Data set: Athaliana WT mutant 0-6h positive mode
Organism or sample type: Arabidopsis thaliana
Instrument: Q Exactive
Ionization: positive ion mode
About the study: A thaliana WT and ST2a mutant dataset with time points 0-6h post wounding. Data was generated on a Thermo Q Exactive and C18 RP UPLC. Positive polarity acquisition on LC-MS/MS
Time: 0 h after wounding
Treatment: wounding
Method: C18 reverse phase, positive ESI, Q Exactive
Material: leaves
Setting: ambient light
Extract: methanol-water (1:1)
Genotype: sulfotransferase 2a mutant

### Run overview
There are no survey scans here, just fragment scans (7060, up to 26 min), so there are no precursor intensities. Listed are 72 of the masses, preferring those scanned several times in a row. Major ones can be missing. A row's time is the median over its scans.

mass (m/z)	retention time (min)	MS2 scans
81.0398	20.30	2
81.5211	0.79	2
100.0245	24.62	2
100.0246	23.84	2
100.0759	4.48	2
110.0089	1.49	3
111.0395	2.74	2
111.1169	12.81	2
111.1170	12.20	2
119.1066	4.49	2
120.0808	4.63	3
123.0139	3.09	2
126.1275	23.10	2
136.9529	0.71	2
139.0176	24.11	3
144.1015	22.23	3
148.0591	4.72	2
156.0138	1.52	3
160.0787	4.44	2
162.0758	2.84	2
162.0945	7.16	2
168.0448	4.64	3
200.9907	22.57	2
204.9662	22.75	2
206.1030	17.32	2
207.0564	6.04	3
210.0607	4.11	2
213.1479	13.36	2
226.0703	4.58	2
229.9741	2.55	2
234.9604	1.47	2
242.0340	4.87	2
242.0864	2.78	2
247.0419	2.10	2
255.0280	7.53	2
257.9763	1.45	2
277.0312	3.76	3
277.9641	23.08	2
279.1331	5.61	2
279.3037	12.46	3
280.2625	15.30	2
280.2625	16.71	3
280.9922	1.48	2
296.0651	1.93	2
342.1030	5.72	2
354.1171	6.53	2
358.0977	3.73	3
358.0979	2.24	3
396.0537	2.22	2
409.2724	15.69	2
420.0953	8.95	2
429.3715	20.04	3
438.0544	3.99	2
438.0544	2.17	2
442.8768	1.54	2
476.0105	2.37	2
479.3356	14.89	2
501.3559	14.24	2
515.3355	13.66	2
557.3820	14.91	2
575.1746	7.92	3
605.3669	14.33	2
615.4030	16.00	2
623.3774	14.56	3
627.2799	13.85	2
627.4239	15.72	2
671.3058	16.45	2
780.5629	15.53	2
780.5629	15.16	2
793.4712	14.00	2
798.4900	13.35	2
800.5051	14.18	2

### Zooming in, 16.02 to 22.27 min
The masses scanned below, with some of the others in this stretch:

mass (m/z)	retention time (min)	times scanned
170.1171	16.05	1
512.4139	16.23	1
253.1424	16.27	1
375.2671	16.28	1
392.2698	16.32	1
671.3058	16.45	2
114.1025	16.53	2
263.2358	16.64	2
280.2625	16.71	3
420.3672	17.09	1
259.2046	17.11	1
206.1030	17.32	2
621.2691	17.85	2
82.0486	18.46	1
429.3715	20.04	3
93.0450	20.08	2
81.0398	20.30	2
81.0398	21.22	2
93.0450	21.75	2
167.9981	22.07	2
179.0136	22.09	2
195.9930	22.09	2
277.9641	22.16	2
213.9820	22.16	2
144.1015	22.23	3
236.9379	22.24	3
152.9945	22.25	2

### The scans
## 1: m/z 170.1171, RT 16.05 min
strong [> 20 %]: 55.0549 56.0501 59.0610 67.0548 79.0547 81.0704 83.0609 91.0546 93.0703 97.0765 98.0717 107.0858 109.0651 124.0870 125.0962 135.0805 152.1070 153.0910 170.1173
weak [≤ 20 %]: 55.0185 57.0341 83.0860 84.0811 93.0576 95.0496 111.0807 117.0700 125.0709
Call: Composition C9H16NO2+; not identified further. Estimated probability 1.00.
Annotated peaks:
170.1173 = precursor
153.0910 = C9H13O2+ loss of NH3
152.1070 = C9H14NO+ loss of H2O
135.0805 = C9H11O+ loss of H2O + NH3
125.0962 = C8H13O+ loss of CH3NO
117.0700 = C9H9+ loss of 2 H2O + NH3
111.0807 = C7H11O+ loss of C2H5NO
109.0651 = C7H9O+ loss of C2H7NO
107.0858 = C8H11+ loss of CH5NO2
95.0496 = C6H7O+ loss of C3H9NO
93.0703 = C7H9+ loss of C2H7NO2
91.0546 = C7H7+
84.0811 = C5H10N+ loss of C4H6O2
83.0860 = C6H11+ loss of C3H5NO2
81.0704 = C6H9+ loss of C3H7NO2
79.0547 = C6H7+ loss of C3H9NO2
67.0548 = C5H7+ loss of C4H9NO2
57.0341 = C3H5O+ loss of C6H11NO
56.0501 = C3H6N+ loss of C6H10O2
55.0549 = C4H7+ loss of C5H9NO2
55.0185 = C3H3O+ loss of C6H13NO

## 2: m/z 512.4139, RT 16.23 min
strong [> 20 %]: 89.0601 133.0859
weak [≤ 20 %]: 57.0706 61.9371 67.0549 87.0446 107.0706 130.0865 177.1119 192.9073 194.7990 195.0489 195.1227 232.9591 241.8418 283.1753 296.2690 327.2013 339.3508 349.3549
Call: Likely formula C26H54O8 ([M+NH4]+, ion C26H58NO8+). Estimated probability 0.92.
Chance of each structure for C26H54O8 [M+NH4]+:
0.22 Dodecylheptaglycol, CCCCCCCCCCCCOCCOCCOCCOCCOCCOCCOCCO
0.04 CCCCCCCCCCC(C)OCCOCCOCCOCCOCCOCCOCCO (in silico)
0.74 none of these
Annotated peaks:
283.1753 = C12H27O7+
177.1119 = C8H17O4+
133.0859 = C6H13O3+
89.0601 = C4H9O2+
57.0706 = C4H9+

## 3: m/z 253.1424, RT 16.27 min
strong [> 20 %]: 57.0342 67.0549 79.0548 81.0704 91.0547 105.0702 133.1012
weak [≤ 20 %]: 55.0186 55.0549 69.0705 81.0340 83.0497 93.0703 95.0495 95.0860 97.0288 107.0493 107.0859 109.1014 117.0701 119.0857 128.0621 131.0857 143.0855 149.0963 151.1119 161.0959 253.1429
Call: Composition C14H21O4+; not identified further. Estimated probability 1.00.
Annotated peaks:
253.1429 = precursor
161.0959 = C11H13O+ loss of C3H8O3
151.1119 = C10H15O+ loss of C4H6O3
149.0963 = C10H13O+ loss of C4H8O3
143.0855 = C11H11+
133.1012 = C10H13+ loss of C4H8O4
131.0857 = C10H11+ loss of C4H10O4
119.0857 = C9H11+ loss of C5H10O4
117.0701 = C9H9+ loss of C5H12O4
109.1014 = C8H13+ loss of C6H8O4
107.0859 = C8H11+ loss of C6H10O4
107.0493 = C7H7O+ loss of C7H14O3
105.0702 = C8H9+ loss of C6H12O4
97.0288 = C5H5O2+ loss of C9H16O2
95.0860 = C7H11+ loss of C7H10O4
95.0495 = C6H7O+ loss of C8H14O3
93.0703 = C7H9+ loss of C7H12O4
91.0547 = C7H7+ loss of C7H14O4
83.0497 = C5H7O+ loss of C9H14O3
81.0704 = C6H9+ loss of C8H12O4
81.0340 = C5H5O+ loss of C9H16O3
79.0548 = C6H7+ loss of C8H14O4
69.0705 = C5H9+ loss of C9H12O4
67.0549 = C5H7+ loss of C9H14O4
57.0342 = C3H5O+ loss of C11H16O3
55.0549 = C4H7+ loss of C10H14O4
55.0186 = C3H3O+ loss of C11H18O3

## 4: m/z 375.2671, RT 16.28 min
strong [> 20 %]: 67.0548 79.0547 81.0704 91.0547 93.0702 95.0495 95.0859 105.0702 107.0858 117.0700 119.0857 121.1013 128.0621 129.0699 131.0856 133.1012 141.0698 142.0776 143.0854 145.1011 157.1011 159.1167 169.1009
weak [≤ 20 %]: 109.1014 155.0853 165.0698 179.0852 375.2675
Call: Best ion formula, uncertain: C27H35O+. Estimated probability 0.74.
Chance of each structure:
0.13 3-hydroxy-10'-apo-alpha-carotenal, CC(C=CC=O)=CC=CC=C(C)C=CC=C(C)C=CC1C(C)=CC(O)CC1(C)C as [M+H-H2O]+
0.09 CC(C=CC=O)=CC=CC=C(C)C=CC=C(C)C=CC1C(C)=CC=CC1(C)C as [M+H]+ (in silico)
0.78 none of these
Annotated peaks:
375.2675 = precursor
179.0852 = C14H11+ loss of C13H24O
169.1009 = C13H13+
165.0698 = C13H9+
159.1167 = C12H15+
157.1011 = C12H13+
155.0853 = C12H11+
145.1011 = C11H13+
143.0854 = C11H11+
142.0776 = C11H10+•
141.0698 = C11H9+
133.1012 = C10H13+
131.0856 = C10H11+
129.0699 = C10H9+
128.0621 = C10H8+•
121.1013 = C9H13+
119.0857 = C9H11+
117.0700 = C9H9+
109.1014 = C8H13+
107.0858 = C8H11+
105.0702 = C8H9+
95.0859 = C7H11+
95.0495 = C6H7O+
93.0702 = C7H9+
91.0547 = C7H7+
81.0704 = C6H9+
79.0547 = C6H7+
67.0548 = C5H7+

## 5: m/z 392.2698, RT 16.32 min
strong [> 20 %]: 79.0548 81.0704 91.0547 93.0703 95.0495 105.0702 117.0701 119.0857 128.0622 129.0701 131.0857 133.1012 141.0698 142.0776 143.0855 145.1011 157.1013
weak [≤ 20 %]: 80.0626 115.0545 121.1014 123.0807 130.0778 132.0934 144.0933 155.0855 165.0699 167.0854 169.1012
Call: Precursor ion composition C25H34N3O+; no structure assigned.
Annotated peaks:
169.1012 = C13H13+
167.0854 = C13H11+
165.0699 = C13H9+
157.1013 = C12H13+
155.0855 = C12H11+
145.1011 = C11H13+
144.0933 = C11H12+•
143.0855 = C11H11+
142.0776 = C11H10+•
141.0698 = C11H9+
133.1012 = C10H13+
132.0934 = C10H12+•
131.0857 = C10H11+
130.0778 = C10H10+•
129.0701 = C10H9+
128.0622 = C10H8+•
123.0807 = C8H11O+
121.1014 = C9H13+
119.0857 = C9H11+
117.0701 = C9H9+
115.0545 = C9H7+
105.0702 = C8H9+
95.0495 = C6H7O+
93.0703 = C7H9+
91.0547 = C7H7+
81.0704 = C6H9+
79.0548 = C6H7+

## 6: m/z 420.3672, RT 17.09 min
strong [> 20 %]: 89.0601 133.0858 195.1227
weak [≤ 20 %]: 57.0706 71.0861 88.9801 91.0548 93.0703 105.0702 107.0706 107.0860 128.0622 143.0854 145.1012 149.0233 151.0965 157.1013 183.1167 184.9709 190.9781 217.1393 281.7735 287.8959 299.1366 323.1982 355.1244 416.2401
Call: Composition C23H50NO5+; not identified further. This ion alone may not settle the call. Estimated probability 0.94.
Annotated peaks:
195.1227 = C8H19O5+
157.1013 = C12H13+
151.0965 = C6H15O4+
145.1012 = C11H13+
143.0854 = C11H11+
107.0860 = C8H11+
107.0706 = C4H11O3+
105.0702 = C8H9+
93.0703 = C7H9+
91.0548 = C7H7+
71.0861 = C5H11+
57.0706 = C4H9+

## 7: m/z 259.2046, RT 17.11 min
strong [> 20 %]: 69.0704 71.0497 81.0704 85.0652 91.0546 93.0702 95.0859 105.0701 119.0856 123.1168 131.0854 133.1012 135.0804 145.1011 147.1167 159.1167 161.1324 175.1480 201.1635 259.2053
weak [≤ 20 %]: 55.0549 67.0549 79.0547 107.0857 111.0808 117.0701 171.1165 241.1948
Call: Composition C18H27O+; not identified further. Estimated probability 1.00.
Annotated peaks:
259.2053 = precursor
241.1948 = C18H25+ loss of H2O
201.1635 = C15H21+ loss of C3H6O
175.1480 = C13H19+ loss of C5H8O
171.1165 = C13H15+ loss of C5H12O
161.1324 = C12H17+ loss of C6H10O
159.1167 = C12H15+ loss of C6H12O
147.1167 = C11H15+ loss of C7H12O
145.1011 = C11H13+ loss of C7H14O
135.0804 = C9H11O+ loss of C9H16
133.1012 = C10H13+ loss of C8H14O
131.0854 = C10H11+ loss of C8H16O
123.1168 = C9H15+ loss of C9H12O
119.0856 = C9H11+ loss of C9H16O
117.0701 = C9H9+ loss of C9H18O
111.0808 = C7H11O+ loss of C11H16
107.0857 = C8H11+ loss of C10H16O
105.0701 = C8H9+ loss of C10H18O
95.0859 = C7H11+ loss of C11H16O
93.0702 = C7H9+ loss of C11H18O
91.0546 = C7H7+ loss of C11H20O
85.0652 = C5H9O+ loss of C13H18
81.0704 = C6H9+ loss of C12H18O
79.0547 = C6H7+ loss of C12H20O
71.0497 = C4H7O+ loss of C14H20
69.0704 = C5H9+ loss of C13H18O
67.0549 = C5H7+ loss of C13H20O
55.0549 = C4H7+

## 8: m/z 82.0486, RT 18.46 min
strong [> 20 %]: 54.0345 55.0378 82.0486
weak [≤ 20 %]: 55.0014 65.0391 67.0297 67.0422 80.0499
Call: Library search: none. Formula: undetermined. Precursor loses HCN to 55.0378.

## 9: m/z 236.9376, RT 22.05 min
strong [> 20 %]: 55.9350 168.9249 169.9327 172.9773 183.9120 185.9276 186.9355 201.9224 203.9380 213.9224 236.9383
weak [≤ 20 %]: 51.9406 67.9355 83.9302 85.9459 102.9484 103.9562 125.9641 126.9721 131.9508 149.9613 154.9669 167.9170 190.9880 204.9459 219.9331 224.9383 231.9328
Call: Likely inorganic or metal-containing ion. Estimated probability 0.80.

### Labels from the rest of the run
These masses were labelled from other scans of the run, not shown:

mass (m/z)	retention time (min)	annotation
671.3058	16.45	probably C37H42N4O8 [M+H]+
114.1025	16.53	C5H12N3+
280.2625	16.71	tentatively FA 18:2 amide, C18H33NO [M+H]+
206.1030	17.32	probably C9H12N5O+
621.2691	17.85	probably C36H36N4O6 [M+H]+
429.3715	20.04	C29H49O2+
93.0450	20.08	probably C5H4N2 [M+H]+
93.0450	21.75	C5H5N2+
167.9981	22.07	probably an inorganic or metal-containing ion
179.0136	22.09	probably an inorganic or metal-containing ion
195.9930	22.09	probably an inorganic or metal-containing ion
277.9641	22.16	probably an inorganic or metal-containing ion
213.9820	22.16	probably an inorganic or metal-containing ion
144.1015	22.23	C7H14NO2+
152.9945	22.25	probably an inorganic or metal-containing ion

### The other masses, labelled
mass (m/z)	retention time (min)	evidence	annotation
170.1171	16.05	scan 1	C9H16NO2+
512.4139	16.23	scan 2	probably C26H54O8 [M+NH4]+
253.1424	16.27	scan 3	C14H21O4+
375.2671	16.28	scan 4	tentatively C27H35O+
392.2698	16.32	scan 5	C25H34N3O+
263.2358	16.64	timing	probably [M+H-NH3]+ of the molecule that gives 280.2625 (tentatively FA 18:2 amide)
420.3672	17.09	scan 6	probably C23H50NO5+
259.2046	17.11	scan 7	C18H27O+
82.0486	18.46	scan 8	unknown
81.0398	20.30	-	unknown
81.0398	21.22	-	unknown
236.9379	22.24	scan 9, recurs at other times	probably an inorganic or metal-containing ion (perhaps background, or a peak's tail)

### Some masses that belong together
- At 16.71 min, 2 masses probably come from one molecule, tentatively FA 18:2 amide (C18H33NO): 280.2625 [M+H]+ and 263.2358 [M+H-NH3]+.